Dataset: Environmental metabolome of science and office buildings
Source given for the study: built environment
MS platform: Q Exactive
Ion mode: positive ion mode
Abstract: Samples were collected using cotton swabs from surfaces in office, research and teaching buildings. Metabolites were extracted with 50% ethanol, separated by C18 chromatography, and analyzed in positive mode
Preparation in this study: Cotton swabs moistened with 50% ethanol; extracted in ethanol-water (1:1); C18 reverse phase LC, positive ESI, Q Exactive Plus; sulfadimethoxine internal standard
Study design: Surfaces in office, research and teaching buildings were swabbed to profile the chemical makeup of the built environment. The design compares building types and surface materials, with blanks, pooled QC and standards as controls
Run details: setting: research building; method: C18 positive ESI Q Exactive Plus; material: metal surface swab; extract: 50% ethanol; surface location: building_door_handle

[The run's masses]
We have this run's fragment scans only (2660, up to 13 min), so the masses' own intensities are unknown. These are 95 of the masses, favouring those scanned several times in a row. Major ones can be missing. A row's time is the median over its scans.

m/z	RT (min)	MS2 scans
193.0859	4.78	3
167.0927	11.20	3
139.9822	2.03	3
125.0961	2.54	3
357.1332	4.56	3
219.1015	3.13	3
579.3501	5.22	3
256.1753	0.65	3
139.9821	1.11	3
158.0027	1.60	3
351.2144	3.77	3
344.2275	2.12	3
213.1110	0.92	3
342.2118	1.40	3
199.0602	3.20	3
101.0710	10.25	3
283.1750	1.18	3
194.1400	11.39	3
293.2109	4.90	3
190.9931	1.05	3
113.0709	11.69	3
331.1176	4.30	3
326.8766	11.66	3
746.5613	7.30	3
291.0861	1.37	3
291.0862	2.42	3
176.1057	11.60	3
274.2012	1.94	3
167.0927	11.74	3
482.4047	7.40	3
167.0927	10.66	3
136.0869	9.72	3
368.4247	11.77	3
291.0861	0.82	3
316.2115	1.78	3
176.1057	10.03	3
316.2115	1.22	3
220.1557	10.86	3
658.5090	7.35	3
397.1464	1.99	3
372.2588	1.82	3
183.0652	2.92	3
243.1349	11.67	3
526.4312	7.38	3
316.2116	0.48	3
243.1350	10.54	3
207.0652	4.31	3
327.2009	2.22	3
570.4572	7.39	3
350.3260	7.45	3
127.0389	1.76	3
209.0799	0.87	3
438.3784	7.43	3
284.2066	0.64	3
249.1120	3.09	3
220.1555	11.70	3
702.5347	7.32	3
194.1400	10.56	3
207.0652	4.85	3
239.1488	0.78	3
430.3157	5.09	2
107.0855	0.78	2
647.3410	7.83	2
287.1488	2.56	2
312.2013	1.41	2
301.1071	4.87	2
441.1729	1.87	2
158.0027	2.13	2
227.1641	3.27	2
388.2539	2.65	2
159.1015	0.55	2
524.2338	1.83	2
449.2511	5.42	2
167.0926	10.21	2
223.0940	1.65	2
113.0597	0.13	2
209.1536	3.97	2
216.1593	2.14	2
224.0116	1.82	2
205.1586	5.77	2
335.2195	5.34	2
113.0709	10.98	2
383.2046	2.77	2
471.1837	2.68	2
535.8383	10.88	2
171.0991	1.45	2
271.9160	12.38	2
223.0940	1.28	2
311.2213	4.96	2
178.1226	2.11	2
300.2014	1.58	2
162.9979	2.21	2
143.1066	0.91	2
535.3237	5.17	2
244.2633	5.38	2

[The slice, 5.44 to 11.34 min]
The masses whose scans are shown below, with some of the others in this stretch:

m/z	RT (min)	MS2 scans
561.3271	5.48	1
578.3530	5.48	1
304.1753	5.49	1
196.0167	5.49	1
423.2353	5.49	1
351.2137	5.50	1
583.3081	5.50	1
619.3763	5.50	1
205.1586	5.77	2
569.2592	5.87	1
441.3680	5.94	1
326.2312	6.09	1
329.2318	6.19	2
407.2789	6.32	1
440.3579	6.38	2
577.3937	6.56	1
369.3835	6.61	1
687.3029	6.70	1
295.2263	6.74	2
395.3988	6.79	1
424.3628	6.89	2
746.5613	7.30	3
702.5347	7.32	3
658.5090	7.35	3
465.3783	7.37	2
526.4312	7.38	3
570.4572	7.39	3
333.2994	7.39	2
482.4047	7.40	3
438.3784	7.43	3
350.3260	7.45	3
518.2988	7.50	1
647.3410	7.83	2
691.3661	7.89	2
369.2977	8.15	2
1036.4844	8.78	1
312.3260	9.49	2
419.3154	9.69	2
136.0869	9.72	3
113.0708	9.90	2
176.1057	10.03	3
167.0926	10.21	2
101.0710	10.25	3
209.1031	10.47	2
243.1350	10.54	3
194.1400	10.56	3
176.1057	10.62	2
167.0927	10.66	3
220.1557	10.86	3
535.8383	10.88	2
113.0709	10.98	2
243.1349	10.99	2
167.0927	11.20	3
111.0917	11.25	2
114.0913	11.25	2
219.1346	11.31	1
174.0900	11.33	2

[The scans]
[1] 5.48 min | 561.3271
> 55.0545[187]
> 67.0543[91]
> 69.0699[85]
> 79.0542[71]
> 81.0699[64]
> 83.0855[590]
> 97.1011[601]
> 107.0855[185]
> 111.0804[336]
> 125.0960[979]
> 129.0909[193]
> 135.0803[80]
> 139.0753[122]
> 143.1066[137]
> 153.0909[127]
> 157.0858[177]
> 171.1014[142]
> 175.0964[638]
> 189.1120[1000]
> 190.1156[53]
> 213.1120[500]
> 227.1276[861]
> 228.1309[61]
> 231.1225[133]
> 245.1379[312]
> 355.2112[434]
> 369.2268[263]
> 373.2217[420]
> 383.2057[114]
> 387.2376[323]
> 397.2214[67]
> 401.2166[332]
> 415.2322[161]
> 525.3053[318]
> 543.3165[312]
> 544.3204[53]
Tentative composition C28H49O11+.
Assigned peaks: 55.0545 = C4H7+; 67.0543 = C5H7+; 69.0699 = C5H9+; 79.0542 = C6H7+; 81.0699 = C6H9+; 83.0855 = C6H11+; 97.1011 = C7H13+; 107.0855 = C8H11+; 111.0804 = C7H11O+; 125.0960 = C8H13O+; 129.0909 = C7H13O2+; 135.0803 = C9H11O+; 139.0753 = C8H11O2+; 143.1066 = C8H15O2+; 153.0909 = C9H13O2+; 157.0858 = C8H13O3+; 171.1014 = C9H15O3+; 175.0964 = C8H15O4+; 189.1120 = C9H17O4+; 213.1120 = C11H17O4+; 227.1276 = C12H19O4+; 231.1225 = C11H19O5+; 245.1379 = C12H21O5+; 355.2112 = C19H31O6+; 369.2268 = C20H33O6+ (C8H16O5 lost); 373.2217 = C19H33O7+ (C9H16O4 lost); 383.2057 = C20H31O7+ (C8H18O4 lost); 387.2376 = C20H35O7+ (C8H14O4 lost); 397.2214 = C21H33O7+ (C7H16O4 lost); 401.2166 = C20H33O8+ (C8H16O3 lost); 415.2322 = C21H35O8+ (C7H14O3 lost); 525.3053 = C28H45O9+ (2 H2O lost); 543.3165 = C28H47O10+ (H2O lost)

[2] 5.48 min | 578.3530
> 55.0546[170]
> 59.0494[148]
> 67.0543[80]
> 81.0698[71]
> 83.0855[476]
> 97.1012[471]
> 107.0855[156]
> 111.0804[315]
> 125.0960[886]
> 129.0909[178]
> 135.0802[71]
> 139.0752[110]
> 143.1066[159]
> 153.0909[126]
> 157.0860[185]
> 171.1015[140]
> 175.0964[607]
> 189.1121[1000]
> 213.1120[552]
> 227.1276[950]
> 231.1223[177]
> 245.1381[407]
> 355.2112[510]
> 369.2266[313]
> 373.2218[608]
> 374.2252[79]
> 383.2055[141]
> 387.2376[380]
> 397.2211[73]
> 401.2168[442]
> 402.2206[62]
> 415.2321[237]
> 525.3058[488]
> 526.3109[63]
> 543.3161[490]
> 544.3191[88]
Tentative composition C28H52NO11+.
Assigned peaks: 55.0546 = C4H7+; 59.0494 = C3H7O+; 67.0543 = C5H7+; 81.0698 = C6H9+; 83.0855 = C6H11+; 97.1012 = C7H13+; 107.0855 = C8H11+; 111.0804 = C7H11O+; 125.0960 = C8H13O+; 129.0909 = C7H13O2+; 135.0802 = C9H11O+; 139.0752 = C8H11O2+; 143.1066 = C8H15O2+; 153.0909 = C9H13O2+; 157.0860 = C8H13O3+; 171.1015 = C9H15O3+; 175.0964 = C8H15O4+; 189.1121 = C9H17O4+; 213.1120 = C11H17O4+; 227.1276 = C12H19O4+; 231.1223 = C11H19O5+; 245.1381 = C12H21O5+; 355.2112 = C19H31O6+; 369.2266 = C20H33O6+; 373.2218 = C19H33O7+; 387.2376 = C20H35O7+ (C8H17NO4 lost); 401.2168 = C20H33O8+ (C8H19NO3 lost); 415.2321 = C21H35O8+ (C7H17NO3 lost); 525.3058 = C28H45O9+ (2 H2O + NH3 lost); 543.3161 = C28H47O10+ (H2O + NH3 lost)

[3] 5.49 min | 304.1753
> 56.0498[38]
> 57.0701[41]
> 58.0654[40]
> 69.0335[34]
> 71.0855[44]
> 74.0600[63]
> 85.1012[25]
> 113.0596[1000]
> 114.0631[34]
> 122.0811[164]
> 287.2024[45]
Tentatively C=C(C)C(=O)OCCOCCOCCOC(=O)C(=C)C (C14H22O6, [M+NH4]+). (p = 0.53).
Assigned peaks: 57.0701 = C4H9+; 71.0855 = C5H11+; 113.0596 = C6H9O2+ (C8H17NO4 lost)
Candidates for C14H22O6 [M+NH4]+, with the chance of each: C=C(C)C(=O)OCCOCCOCCOC(=O)C(=C)C (53%); C=C(C)C(=O)OC(C)OC(C)OC(C)OC(=O)C(=C)C (3%); none of these (44%)

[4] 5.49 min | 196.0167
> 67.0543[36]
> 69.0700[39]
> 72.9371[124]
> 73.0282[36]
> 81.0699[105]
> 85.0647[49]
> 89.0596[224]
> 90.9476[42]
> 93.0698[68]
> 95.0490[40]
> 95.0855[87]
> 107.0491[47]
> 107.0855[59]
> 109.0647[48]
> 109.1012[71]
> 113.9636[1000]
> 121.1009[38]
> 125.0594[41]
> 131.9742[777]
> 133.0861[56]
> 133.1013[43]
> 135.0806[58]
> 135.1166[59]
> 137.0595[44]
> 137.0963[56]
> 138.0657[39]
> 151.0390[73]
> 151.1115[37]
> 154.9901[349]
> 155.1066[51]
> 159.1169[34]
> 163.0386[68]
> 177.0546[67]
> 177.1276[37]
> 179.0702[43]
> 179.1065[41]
Probably not a sample metabolite as such: iron adduct ion, FeC6H10N3O+. (p = 0.73)

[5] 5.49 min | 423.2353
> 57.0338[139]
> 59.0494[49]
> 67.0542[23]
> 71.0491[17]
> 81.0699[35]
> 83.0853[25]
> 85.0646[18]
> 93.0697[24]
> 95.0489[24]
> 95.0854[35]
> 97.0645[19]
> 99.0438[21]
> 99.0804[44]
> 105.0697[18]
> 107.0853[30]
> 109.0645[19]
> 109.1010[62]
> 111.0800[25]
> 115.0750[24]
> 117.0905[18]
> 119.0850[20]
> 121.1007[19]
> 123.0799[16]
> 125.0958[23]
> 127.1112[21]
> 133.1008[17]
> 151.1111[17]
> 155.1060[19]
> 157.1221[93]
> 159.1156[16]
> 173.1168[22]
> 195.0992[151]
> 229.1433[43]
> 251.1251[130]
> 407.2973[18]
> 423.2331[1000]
Ion C21H36NaO7+, likely [M+Na]+ of C21H36O7; structure open. (p = 0.80).
Assigned peaks: 57.0338 = C3H5O+; 59.0494 = C3H7O+; 67.0542 = C5H7+; 71.0491 = C4H7O+; 81.0699 = C6H9+; 83.0853 = C6H11+; 85.0646 = C5H9O+; 93.0697 = C7H9+; 95.0489 = C6H7O+; 95.0854 = C7H11+; 97.0645 = C6H9O+; 99.0438 = C5H7O2+; 99.0804 = C6H11O+; 105.0697 = C8H9+; 107.0853 = C8H11+; 109.0645 = C7H9O+; 109.1010 = C8H13+; 111.0800 = C7H11O+; 115.0750 = C6H11O2+; 117.0905 = C6H13O2+; 119.0850 = C9H11+; 121.1007 = C9H13+; 123.0799 = C8H11O+; 125.0958 = C8H13O+; 127.1112 = C8H15O+; 133.1008 = C10H13+; 151.1111 = C10H15O+; 155.1060 = C9H15O2+; 157.1221 = C9H17O2+; 173.1168 = C9H17O3+; 195.0992 = C9H16NaO3+; 229.1433 = C12H21O4+ (C9H15NaO3 lost); 251.1251 = C12H20NaO4+ (C9H16O3 lost); 423.2331 = precursor

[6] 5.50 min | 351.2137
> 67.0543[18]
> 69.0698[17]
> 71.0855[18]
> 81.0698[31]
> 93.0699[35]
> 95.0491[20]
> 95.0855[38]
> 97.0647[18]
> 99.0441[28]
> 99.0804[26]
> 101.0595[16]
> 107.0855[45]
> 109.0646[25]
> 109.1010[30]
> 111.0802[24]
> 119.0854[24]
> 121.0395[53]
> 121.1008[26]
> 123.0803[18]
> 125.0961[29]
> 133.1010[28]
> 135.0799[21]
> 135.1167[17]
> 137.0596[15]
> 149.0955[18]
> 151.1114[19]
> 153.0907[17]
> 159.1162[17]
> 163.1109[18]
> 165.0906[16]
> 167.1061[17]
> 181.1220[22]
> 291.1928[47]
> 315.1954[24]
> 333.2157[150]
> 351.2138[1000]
Tentative composition C18H32NaO5+. This ion alone may not settle the call. (p = 0.74).
Assigned peaks: 67.0543 = C5H7+; 69.0698 = C5H9+; 71.0855 = C5H11+; 81.0698 = C6H9+; 93.0699 = C7H9+; 95.0491 = C6H7O+; 95.0855 = C7H11+; 97.0647 = C6H9O+; 99.0441 = C5H7O2+; 99.0804 = C6H11O+; 101.0595 = C5H9O2+; 107.0855 = C8H11+; 109.0646 = C7H9O+; 109.1010 = C8H13+; 111.0802 = C7H11O+; 119.0854 = C9H11+; 121.1008 = C9H13+; 123.0803 = C8H11O+; 125.0961 = C8H13O+; 133.1010 = C10H13+; 135.0799 = C9H11O+; 135.1167 = C10H15+; 137.0596 = C8H9O2+; 149.0955 = C10H13O+; 151.1114 = C10H15O+; 153.0907 = C9H13O2+ (C9H19NaO3 lost); 159.1162 = C12H15+; 163.1109 = C11H15O+; 165.0906 = C10H13O2+; 167.1061 = C10H15O2+ (C8H17NaO3 lost); 181.1220 = C11H17O2+ (C7H15NaO3 lost); 291.1928 = C16H28NaO3+ (C2H4O2 lost); 351.2138 = precursor

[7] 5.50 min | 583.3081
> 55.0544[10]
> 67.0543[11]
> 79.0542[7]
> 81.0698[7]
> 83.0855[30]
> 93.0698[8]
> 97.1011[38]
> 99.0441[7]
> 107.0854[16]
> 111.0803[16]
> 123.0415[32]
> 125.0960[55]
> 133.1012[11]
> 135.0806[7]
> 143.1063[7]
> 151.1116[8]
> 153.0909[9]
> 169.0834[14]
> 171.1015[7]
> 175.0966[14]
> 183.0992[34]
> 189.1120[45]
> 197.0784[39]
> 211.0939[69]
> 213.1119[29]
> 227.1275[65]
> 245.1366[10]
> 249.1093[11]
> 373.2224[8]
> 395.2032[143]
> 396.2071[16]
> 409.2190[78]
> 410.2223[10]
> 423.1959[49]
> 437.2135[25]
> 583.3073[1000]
Tentative composition C28H48NaO11+. (p = 0.57).
Assigned peaks: 55.0544 = C4H7+; 67.0543 = C5H7+; 79.0542 = C6H7+; 81.0698 = C6H9+; 83.0855 = C6H11+; 93.0698 = C7H9+; 97.1011 = C7H13+; 99.0441 = C5H7O2+; 107.0854 = C8H11+; 111.0803 = C7H11O+; 123.0415 = C5H8NaO2+; 125.0960 = C8H13O+; 133.1012 = C10H13+; 135.0806 = C9H11O+; 143.1063 = C8H15O2+; 151.1116 = C10H15O+; 153.0909 = C9H13O2+; 169.0834 = C7H14NaO3+; 171.1015 = C9H15O3+; 175.0966 = C8H15O4+; 183.0992 = C8H16NaO3+; 189.1120 = C9H17O4+; 197.0784 = C8H14NaO4+; 211.0939 = C9H16NaO4+; 213.1119 = C11H17O4+; 227.1275 = C12H19O4+; 245.1366 = C10H22NaO5+; 249.1093 = C12H18NaO4+; 373.2224 = C19H33O7+; 395.2032 = C19H32NaO7+ (C9H16O4 lost); 409.2190 = C20H34NaO7+ (C8H14O4 lost); 437.2135 = C21H34NaO8+ (C7H14O3 lost); 583.3073 = precursor

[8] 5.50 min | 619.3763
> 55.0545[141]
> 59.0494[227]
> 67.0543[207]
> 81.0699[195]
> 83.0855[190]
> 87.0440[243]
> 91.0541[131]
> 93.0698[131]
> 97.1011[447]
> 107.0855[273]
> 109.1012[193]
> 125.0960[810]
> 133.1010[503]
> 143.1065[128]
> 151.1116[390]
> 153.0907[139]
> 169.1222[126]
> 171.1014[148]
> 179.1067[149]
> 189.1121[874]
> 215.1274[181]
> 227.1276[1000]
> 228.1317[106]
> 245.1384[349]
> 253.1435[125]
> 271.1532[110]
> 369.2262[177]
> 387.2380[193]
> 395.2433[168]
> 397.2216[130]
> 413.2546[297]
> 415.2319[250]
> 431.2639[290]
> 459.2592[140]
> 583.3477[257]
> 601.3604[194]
Low-mass fragments fit 171.1014 C9H15O3+, 169.1222 C10H17O2+, 151.1116 C10H15O+, 143.1065 C8H15O2+, 133.1010 C10H13+, 125.0960 C8H13O+, 109.1012 C8H13+, 107.0855 C8H11+, 97.1011 C7H13+, 93.0698 C7H9+, 91.0541 C7H7+, 87.0440 C4H7O2+, 83.0855 C6H11+, 81.0699 C6H9+, 67.0543 C5H7+, 59.0494 C3H7O+, 55.0545 C4H7+. No confident formula. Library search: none.

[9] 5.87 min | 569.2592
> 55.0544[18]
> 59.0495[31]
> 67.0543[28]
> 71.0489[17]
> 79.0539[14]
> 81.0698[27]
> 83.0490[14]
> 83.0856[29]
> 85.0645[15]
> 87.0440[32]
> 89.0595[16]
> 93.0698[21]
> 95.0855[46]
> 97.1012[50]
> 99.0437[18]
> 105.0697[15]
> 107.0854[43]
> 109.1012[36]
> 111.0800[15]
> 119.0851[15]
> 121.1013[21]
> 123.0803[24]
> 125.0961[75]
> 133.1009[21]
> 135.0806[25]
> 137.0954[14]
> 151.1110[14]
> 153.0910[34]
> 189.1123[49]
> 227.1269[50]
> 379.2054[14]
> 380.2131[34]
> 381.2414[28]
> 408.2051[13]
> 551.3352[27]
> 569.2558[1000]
Tentative composition C28H41O12+. (p = 0.68).
Assigned peaks: 55.0544 = C4H7+; 59.0495 = C3H7O+; 67.0543 = C5H7+; 71.0489 = C4H7O+; 79.0539 = C6H7+; 81.0698 = C6H9+; 83.0490 = C5H7O+; 83.0856 = C6H11+; 85.0645 = C5H9O+; 87.0440 = C4H7O2+; 89.0595 = C4H9O2+; 93.0698 = C7H9+; 95.0855 = C7H11+; 97.1012 = C7H13+; 99.0437 = C5H7O2+; 105.0697 = C8H9+; 107.0854 = C8H11+; 109.1012 = C8H13+; 111.0800 = C7H11O+; 119.0851 = C9H11+; 121.1013 = C9H13+; 123.0803 = C8H11O+; 125.0961 = C8H13O+; 133.1009 = C10H13+; 135.0806 = C9H11O+; 137.0954 = C9H13O+; 151.1110 = C10H15O+; 153.0910 = C9H13O2+; 189.1123 = C9H17O4+; 227.1269 = C12H19O4+; 381.2414 = C25H33O3+ (C3H8O9 lost); 569.2558 = precursor

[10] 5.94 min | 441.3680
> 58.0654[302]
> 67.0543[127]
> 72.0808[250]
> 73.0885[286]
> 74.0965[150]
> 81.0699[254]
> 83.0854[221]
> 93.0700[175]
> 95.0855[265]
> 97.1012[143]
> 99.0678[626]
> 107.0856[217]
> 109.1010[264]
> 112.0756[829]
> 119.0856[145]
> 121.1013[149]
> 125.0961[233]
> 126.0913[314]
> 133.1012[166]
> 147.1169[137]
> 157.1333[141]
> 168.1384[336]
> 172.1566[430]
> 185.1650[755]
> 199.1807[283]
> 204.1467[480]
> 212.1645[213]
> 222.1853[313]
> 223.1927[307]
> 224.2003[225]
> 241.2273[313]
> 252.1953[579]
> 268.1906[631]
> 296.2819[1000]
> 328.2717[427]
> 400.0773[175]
Candidate ion formulas, none certain: C25H49N2O4+, score 0.74. Top candidate: [M+H]+ of C25H48N2O4. If C25H49N2O4+: fragment formulas: 268.1906 C15H26NO3+, 252.1953 C15H26NO2+, 241.2273 C14H29N2O+, 224.2003 C14H26NO+, 222.1853 C14H24NO+, 212.1645 C12H22NO2+, 199.1807 C11H23N2O+, 185.1650 C10H21N2O+, 168.1384 C10H18NO+, 157.1333 C8H17N2O+, 147.1169 C11H15+, 133.1012 C10H13+, 126.0913 C7H12NO+, 125.0961 C8H13O+, 121.1013 C9H13+, 119.0856 C9H11+, 112.0756 C6H10NO+, 109.1010 C8H13+, 107.0856 C8H11+, 97.1012 C7H13+, 95.0855 C7H11+, 93.0700 C7H9+, 83.0854 C6H11+, 81.0699 C6H9+, 74.0965 C4H12N+, 72.0808 C4H10N+, 67.0543 C5H7+, 58.0654 C3H8N+. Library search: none.

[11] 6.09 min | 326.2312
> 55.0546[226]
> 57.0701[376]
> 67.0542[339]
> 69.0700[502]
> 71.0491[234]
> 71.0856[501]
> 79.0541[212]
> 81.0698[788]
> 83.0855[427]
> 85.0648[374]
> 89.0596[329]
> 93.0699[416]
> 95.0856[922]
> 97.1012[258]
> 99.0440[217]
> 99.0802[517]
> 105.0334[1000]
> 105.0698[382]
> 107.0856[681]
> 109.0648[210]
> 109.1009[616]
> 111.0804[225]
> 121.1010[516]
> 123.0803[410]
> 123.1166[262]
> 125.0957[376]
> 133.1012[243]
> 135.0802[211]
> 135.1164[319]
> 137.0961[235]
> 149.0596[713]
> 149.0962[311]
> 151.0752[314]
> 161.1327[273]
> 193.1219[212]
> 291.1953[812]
Tentative composition C16H33NNaO4+. This ion alone may not settle the call. (p = 0.60).
Assigned peaks: 55.0546 = C4H7+; 57.0701 = C4H9+; 67.0542 = C5H7+; 69.0700 = C5H9+; 71.0491 = C4H7O+; 71.0856 = C5H11+; 79.0541 = C6H7+; 81.0698 = C6H9+; 83.0855 = C6H11+; 85.0648 = C5H9O+; 93.0699 = C7H9+; 95.0856 = C7H11+; 97.1012 = C7H13+; 99.0440 = C5H7O2+; 99.0802 = C6H11O+; 105.0334 = C7H5O+; 105.0698 = C8H9+; 107.0856 = C8H11+; 109.0648 = C7H9O+; 109.1009 = C8H13+; 111.0804 = C7H11O+; 121.1010 = C9H13+; 123.0803 = C8H11O+; 123.1166 = C9H15+; 125.0957 = C8H13O+; 133.1012 = C10H13+; 135.0802 = C9H11O+; 135.1164 = C10H15+; 137.0961 = C9H13O+; 149.0962 = C10H13O+; 151.0752 = C9H11O2+; 161.1327 = C12H17+

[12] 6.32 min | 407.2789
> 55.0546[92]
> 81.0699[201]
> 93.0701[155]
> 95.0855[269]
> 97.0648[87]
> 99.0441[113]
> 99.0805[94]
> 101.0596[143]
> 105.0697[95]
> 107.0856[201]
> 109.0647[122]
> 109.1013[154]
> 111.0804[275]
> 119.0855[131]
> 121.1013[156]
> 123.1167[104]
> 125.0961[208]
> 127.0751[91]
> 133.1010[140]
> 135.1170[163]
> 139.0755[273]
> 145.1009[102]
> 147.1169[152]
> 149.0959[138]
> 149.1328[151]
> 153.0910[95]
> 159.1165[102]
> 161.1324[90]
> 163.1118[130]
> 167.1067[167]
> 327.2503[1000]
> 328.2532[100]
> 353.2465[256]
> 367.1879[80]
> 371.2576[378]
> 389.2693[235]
Ion C24H39O5+, likely [M+H]+ of C24H38O5; structure open. (p = 0.82).
Assigned peaks: 55.0546 = C4H7+; 81.0699 = C6H9+; 93.0701 = C7H9+; 95.0855 = C7H11+; 97.0648 = C6H9O+; 99.0441 = C5H7O2+; 99.0805 = C6H11O+; 101.0596 = C5H9O2+; 105.0697 = C8H9+; 107.0856 = C8H11+; 109.0647 = C7H9O+; 109.1013 = C8H13+; 111.0804 = C7H11O+; 119.0855 = C9H11+; 121.1013 = C9H13+; 123.1167 = C9H15+; 125.0961 = C8H13O+; 127.0751 = C7H11O2+; 133.1010 = C10H13+; 135.1170 = C10H15+; 139.0755 = C8H11O2+; 145.1009 = C11H13+; 147.1169 = C11H15+; 149.0959 = C10H13O+; 149.1328 = C11H17+; 153.0910 = C9H13O2+; 159.1165 = C12H15+; 161.1324 = C12H17+; 163.1118 = C11H15O+; 167.1067 = C10H15O2+; 353.2465 = C24H33O2+ (3 H2O lost); 371.2576 = C24H35O3+ (2 H2O lost); 389.2693 = C24H37O4+ (H2O lost)

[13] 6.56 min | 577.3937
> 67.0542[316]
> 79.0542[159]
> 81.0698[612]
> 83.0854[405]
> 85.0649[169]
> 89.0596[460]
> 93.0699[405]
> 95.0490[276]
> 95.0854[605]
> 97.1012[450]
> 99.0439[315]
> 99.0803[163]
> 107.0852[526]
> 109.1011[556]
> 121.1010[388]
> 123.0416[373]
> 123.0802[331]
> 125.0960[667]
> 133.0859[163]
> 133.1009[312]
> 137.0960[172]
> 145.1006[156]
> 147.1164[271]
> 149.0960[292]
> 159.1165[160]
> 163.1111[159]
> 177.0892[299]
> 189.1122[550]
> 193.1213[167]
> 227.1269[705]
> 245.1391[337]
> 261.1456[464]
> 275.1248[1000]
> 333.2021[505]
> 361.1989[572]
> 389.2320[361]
Low-mass fragments fit 159.1165 C12H15+, 149.0960 C10H13O+, 147.1164 C11H15+, 145.1006 C11H13+, 137.0960 C9H13O+, 133.1009 C10H13+, 133.0859 C6H13O3+, 125.0960 C8H13O+, 123.0802 C8H11O+, 121.1010 C9H13+, 109.1011 C8H13+, 107.0852 C8H11+, 99.0803 C6H11O+, 99.0439 C5H7O2+, 97.1012 C7H13+, 95.0854 C7H11+, 95.0490 C6H7O+, 93.0699 C7H9+, 89.0596 C4H9O2+, 85.0649 C5H9O+, 83.0854 C6H11+, 81.0698 C6H9+, 79.0542 C6H7+, 67.0542 C5H7+. Commonly read as 133.0859 (polyethylene glycol unit), 89.0596 (polyethylene glycol unit), though other structures fit. No confident formula. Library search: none.

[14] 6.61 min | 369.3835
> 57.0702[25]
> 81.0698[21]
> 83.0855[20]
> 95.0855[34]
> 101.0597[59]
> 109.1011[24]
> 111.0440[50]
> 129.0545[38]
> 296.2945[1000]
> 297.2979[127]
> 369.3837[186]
Ion C23H49N2O+, likely [M]+ of C23H49N2O; structure open. (p = 0.80).
Assigned peaks: 296.2945 = C19H38NO+ (C4H11N lost); 369.3837 = precursor

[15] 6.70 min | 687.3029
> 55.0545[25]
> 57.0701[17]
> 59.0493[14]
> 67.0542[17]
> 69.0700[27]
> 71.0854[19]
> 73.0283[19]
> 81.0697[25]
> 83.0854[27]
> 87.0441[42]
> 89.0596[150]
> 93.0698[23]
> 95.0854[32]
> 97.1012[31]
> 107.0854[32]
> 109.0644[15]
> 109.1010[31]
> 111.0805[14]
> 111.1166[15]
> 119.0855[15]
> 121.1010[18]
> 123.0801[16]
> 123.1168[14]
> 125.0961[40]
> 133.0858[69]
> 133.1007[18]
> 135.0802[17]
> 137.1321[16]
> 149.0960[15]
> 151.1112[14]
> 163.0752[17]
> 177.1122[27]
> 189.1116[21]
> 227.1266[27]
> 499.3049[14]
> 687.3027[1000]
Low-mass fragments fit 151.1112 C10H15O+, 149.0960 C10H13O+, 137.1321 C10H17+, 135.0802 C9H11O+, 133.1007 C10H13+, 133.0858 C6H13O3+, 125.0961 C8H13O+, 123.1168 C9H15+, 123.0801 C8H11O+, 121.1010 C9H13+, 119.0855 C9H11+, 111.1166 C8H15+, 111.0805 C7H11O+, 109.1010 C8H13+, 109.0644 C7H9O+, 107.0854 C8H11+, 97.1012 C7H13+, 95.0854 C7H11+, 93.0698 C7H9+, 89.0596 C4H9O2+, 87.0441 C4H7O2+, 83.0854 C6H11+, 81.0697 C6H9+, 73.0283 C3H5O2+, 71.0854 C5H11+, 69.0700 C5H9+, 67.0542 C5H7+, 59.0493 C3H7O+, 57.0701 C4H9+, 55.0545 C4H7+. Commonly read as 133.0858 (polyethylene glycol unit), 89.0596 (polyethylene glycol unit), though other structures fit. No confident formula. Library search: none.

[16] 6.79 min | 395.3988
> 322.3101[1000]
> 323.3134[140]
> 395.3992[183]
A weak lead: FA 22:1 amide of 1,3-diaminopropane, C25H50N2O, [M+H]+. (p = 0.81).
Assigned peaks: 322.3101 = C21H40NO+ (C4H11N lost); 395.3992 = precursor

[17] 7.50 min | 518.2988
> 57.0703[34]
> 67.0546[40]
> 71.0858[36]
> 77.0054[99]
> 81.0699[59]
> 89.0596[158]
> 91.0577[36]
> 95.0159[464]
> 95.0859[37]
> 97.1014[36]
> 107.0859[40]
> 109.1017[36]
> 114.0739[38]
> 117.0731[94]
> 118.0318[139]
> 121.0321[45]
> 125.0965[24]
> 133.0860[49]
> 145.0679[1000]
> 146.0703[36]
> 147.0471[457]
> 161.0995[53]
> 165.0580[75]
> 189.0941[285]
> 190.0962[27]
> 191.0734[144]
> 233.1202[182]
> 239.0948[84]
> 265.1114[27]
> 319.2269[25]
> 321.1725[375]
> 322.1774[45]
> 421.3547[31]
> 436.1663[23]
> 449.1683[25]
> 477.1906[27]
Low-mass fragments fit 89.0596 C4H9O2+, 81.0699 C6H9+. Commonly read as 89.0596 (polyethylene glycol unit), though other structures fit. Candidate ion formulas, none certain: C22H48NO10S+, score 0.43. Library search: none.

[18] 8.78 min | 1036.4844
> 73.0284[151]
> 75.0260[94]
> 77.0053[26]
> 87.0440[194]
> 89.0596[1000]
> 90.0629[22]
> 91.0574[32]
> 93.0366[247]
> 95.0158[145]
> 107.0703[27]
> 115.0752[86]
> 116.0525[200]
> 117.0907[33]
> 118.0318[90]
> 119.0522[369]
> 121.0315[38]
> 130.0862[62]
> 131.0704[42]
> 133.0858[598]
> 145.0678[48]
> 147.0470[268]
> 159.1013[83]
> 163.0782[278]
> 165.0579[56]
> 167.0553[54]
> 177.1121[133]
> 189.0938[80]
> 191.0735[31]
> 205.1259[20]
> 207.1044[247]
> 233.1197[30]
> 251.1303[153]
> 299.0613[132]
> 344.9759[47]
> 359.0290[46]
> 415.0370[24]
Low-mass fragments fit 159.1013 C8H15O3+, 133.0858 C6H13O3+, 130.0862 C6H12NO2+, 115.0752 C6H11O2+, 89.0596 C4H9O2+, 87.0440 C4H7O2+, 73.0284 C3H5O2+. Commonly read as 133.0858 (polyethylene glycol unit), 89.0596 (polyethylene glycol unit), though other structures fit. No confident formula. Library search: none.

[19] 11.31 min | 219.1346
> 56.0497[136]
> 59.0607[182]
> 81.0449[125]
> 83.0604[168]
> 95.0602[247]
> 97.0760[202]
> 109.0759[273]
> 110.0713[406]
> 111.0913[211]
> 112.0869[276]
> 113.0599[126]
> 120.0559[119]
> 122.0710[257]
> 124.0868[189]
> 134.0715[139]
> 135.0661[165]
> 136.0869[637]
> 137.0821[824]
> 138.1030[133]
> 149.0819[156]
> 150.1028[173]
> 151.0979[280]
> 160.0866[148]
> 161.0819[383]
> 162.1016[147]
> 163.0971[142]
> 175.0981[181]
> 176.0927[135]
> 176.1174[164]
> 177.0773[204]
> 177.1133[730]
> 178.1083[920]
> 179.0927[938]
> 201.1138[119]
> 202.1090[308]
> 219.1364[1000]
Ion formula C10H15N6+; adduct and structure open. (p = 0.97).
Assigned peaks: 56.0497 = C3H6N+ (C7H9N5 lost); 59.0607 = C2H7N2+ (C8H8N4 lost); 81.0449 = C4H5N2+ (C6H10N4 lost); 83.0604 = C4H7N2+ (C6H8N4 lost); 95.0602 = C5H7N2+ (C5H8N4 lost); 97.0760 = C5H9N2+ (C5H6N4 lost); 109.0759 = C6H9N2+ (C4H6N4 lost); 110.0713 = C5H8N3+ (C5H7N3 lost); 111.0913 = C6H11N2+ (C4H4N4 lost); 112.0869 = C5H10N3+ (C5H5N3 lost); 120.0559 = C6H6N3+ (C4H9N3 lost); 122.0710 = C6H8N3+ (C4H7N3 lost); 124.0868 = C6H10N3+ (C4H5N3 lost); 134.0715 = C7H8N3+ (C3H7N3 lost); 135.0661 = C6H7N4+ (C4H8N2 lost); 136.0869 = C7H10N3+ (C3H5N3 lost); 137.0821 = C6H9N4+ (C4H6N2 lost); 138.1030 = C7H12N3+ (C3H3N3 lost); 149.0819 = C7H9N4+ (C3H6N2 lost); 150.1028 = C8H12N3+ (C2H3N3 lost); 151.0979 = C7H11N4+ (C3H4N2 lost); 160.0866 = C9H10N3+ (CH5N3 lost); 161.0819 = C8H9N4+ (C2H6N2 lost); 162.1016 = C9H12N3+ (CH3N3 lost); 163.0971 = C8H11N4+ (C2H4N2 lost); 175.0981 = C9H11N4+ (CH4N2 lost); 176.0927 = C8H10N5+ (C2H5N lost); 178.1083 = C8H12N5+ (C2H3N lost); 202.1090 = C10H12N5+ (NH3 lost); 219.1364 = precursor

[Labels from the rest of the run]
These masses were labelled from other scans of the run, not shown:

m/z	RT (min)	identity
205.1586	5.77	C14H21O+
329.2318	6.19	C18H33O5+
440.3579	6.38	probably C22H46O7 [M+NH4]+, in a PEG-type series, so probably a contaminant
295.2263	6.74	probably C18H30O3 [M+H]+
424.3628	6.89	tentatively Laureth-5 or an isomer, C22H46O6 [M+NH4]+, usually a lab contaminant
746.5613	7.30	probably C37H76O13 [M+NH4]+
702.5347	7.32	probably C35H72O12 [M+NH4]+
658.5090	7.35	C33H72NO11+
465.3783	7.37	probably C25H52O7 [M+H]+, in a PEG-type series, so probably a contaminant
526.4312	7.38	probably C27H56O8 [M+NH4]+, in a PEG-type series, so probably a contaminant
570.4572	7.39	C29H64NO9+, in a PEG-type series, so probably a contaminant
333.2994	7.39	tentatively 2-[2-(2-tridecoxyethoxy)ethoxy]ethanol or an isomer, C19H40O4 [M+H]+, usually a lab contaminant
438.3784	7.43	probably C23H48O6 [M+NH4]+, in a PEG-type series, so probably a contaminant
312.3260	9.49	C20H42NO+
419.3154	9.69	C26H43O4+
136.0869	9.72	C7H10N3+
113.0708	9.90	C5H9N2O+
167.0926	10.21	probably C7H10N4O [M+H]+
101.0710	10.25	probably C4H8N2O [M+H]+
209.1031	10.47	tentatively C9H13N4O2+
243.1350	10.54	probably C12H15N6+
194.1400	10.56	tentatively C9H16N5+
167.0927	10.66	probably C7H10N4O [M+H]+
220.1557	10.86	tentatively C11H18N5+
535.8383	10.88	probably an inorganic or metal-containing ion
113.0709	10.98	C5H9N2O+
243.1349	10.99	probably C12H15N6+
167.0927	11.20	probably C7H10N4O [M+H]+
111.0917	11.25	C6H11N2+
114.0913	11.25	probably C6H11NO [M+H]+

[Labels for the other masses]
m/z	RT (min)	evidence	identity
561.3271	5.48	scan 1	tentatively C28H49O11+
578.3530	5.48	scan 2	tentatively C28H52NO11+
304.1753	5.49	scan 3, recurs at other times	tentatively C=C(C)C(=O)OCCOCCOCCOC(=O)C(=C)C, C14H22O6 [M+NH4]+, usually a lab contaminant (perhaps background, or a peak's tail)
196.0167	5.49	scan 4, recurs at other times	probably an iron adduct ion (perhaps background, or a peak's tail)
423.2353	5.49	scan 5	probably C21H36O7 [M+Na]+
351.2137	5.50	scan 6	tentatively C18H32NaO5+
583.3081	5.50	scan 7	tentatively C28H48NaO11+
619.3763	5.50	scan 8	unknown
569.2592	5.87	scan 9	tentatively C28H41O12+
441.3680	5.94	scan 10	unknown
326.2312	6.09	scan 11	tentatively C16H33NNaO4+
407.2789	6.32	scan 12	probably C24H38O5 [M+H]+
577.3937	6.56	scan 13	unknown
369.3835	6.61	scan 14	probably C23H49N2O [M]+
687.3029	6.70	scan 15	unknown
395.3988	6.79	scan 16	tentatively FA 22:1 amide of 1,3-diaminopropane, C25H50N2O [M+H]+
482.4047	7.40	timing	probably [M+NH4]+ of the molecule that gives 465.3783 (C25H52O7), in a PEG-type series, so probably a contaminant
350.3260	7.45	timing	probably [M+NH4]+ of the molecule that gives 333.2994 (tentatively 2-[2-(2-tridecoxyethoxy)ethoxy]ethanol or an isomer), usually a lab contaminant
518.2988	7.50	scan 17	unknown
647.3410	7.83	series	probably a PEG-type polymer or detergent, one of a series 44.026 Da apart in neutral mass
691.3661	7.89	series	probably a PEG-type polymer or detergent, one of a series 44.026 Da apart in neutral mass
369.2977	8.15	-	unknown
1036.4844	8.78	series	probably a PEG-type polymer or detergent, one of a series 44.026 Da apart in neutral mass
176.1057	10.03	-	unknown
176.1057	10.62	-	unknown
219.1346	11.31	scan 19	C10H15N6+
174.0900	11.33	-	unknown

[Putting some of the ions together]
- At 7.37 min, 2 masses probably come from one molecule, C25H52O7, in a PEG-type series, so probably a contaminant: 465.3783 [M+H]+ and 482.4047 [M+NH4]+.
- At 7.39 min, 2 masses probably come from one molecule, tentatively 2-[2-(2-tridecoxyethoxy)ethoxy]ethanol or an isomer (C19H40O4), usually a lab contaminant: 333.2994 [M+H]+ and 350.3260 [M+NH4]+.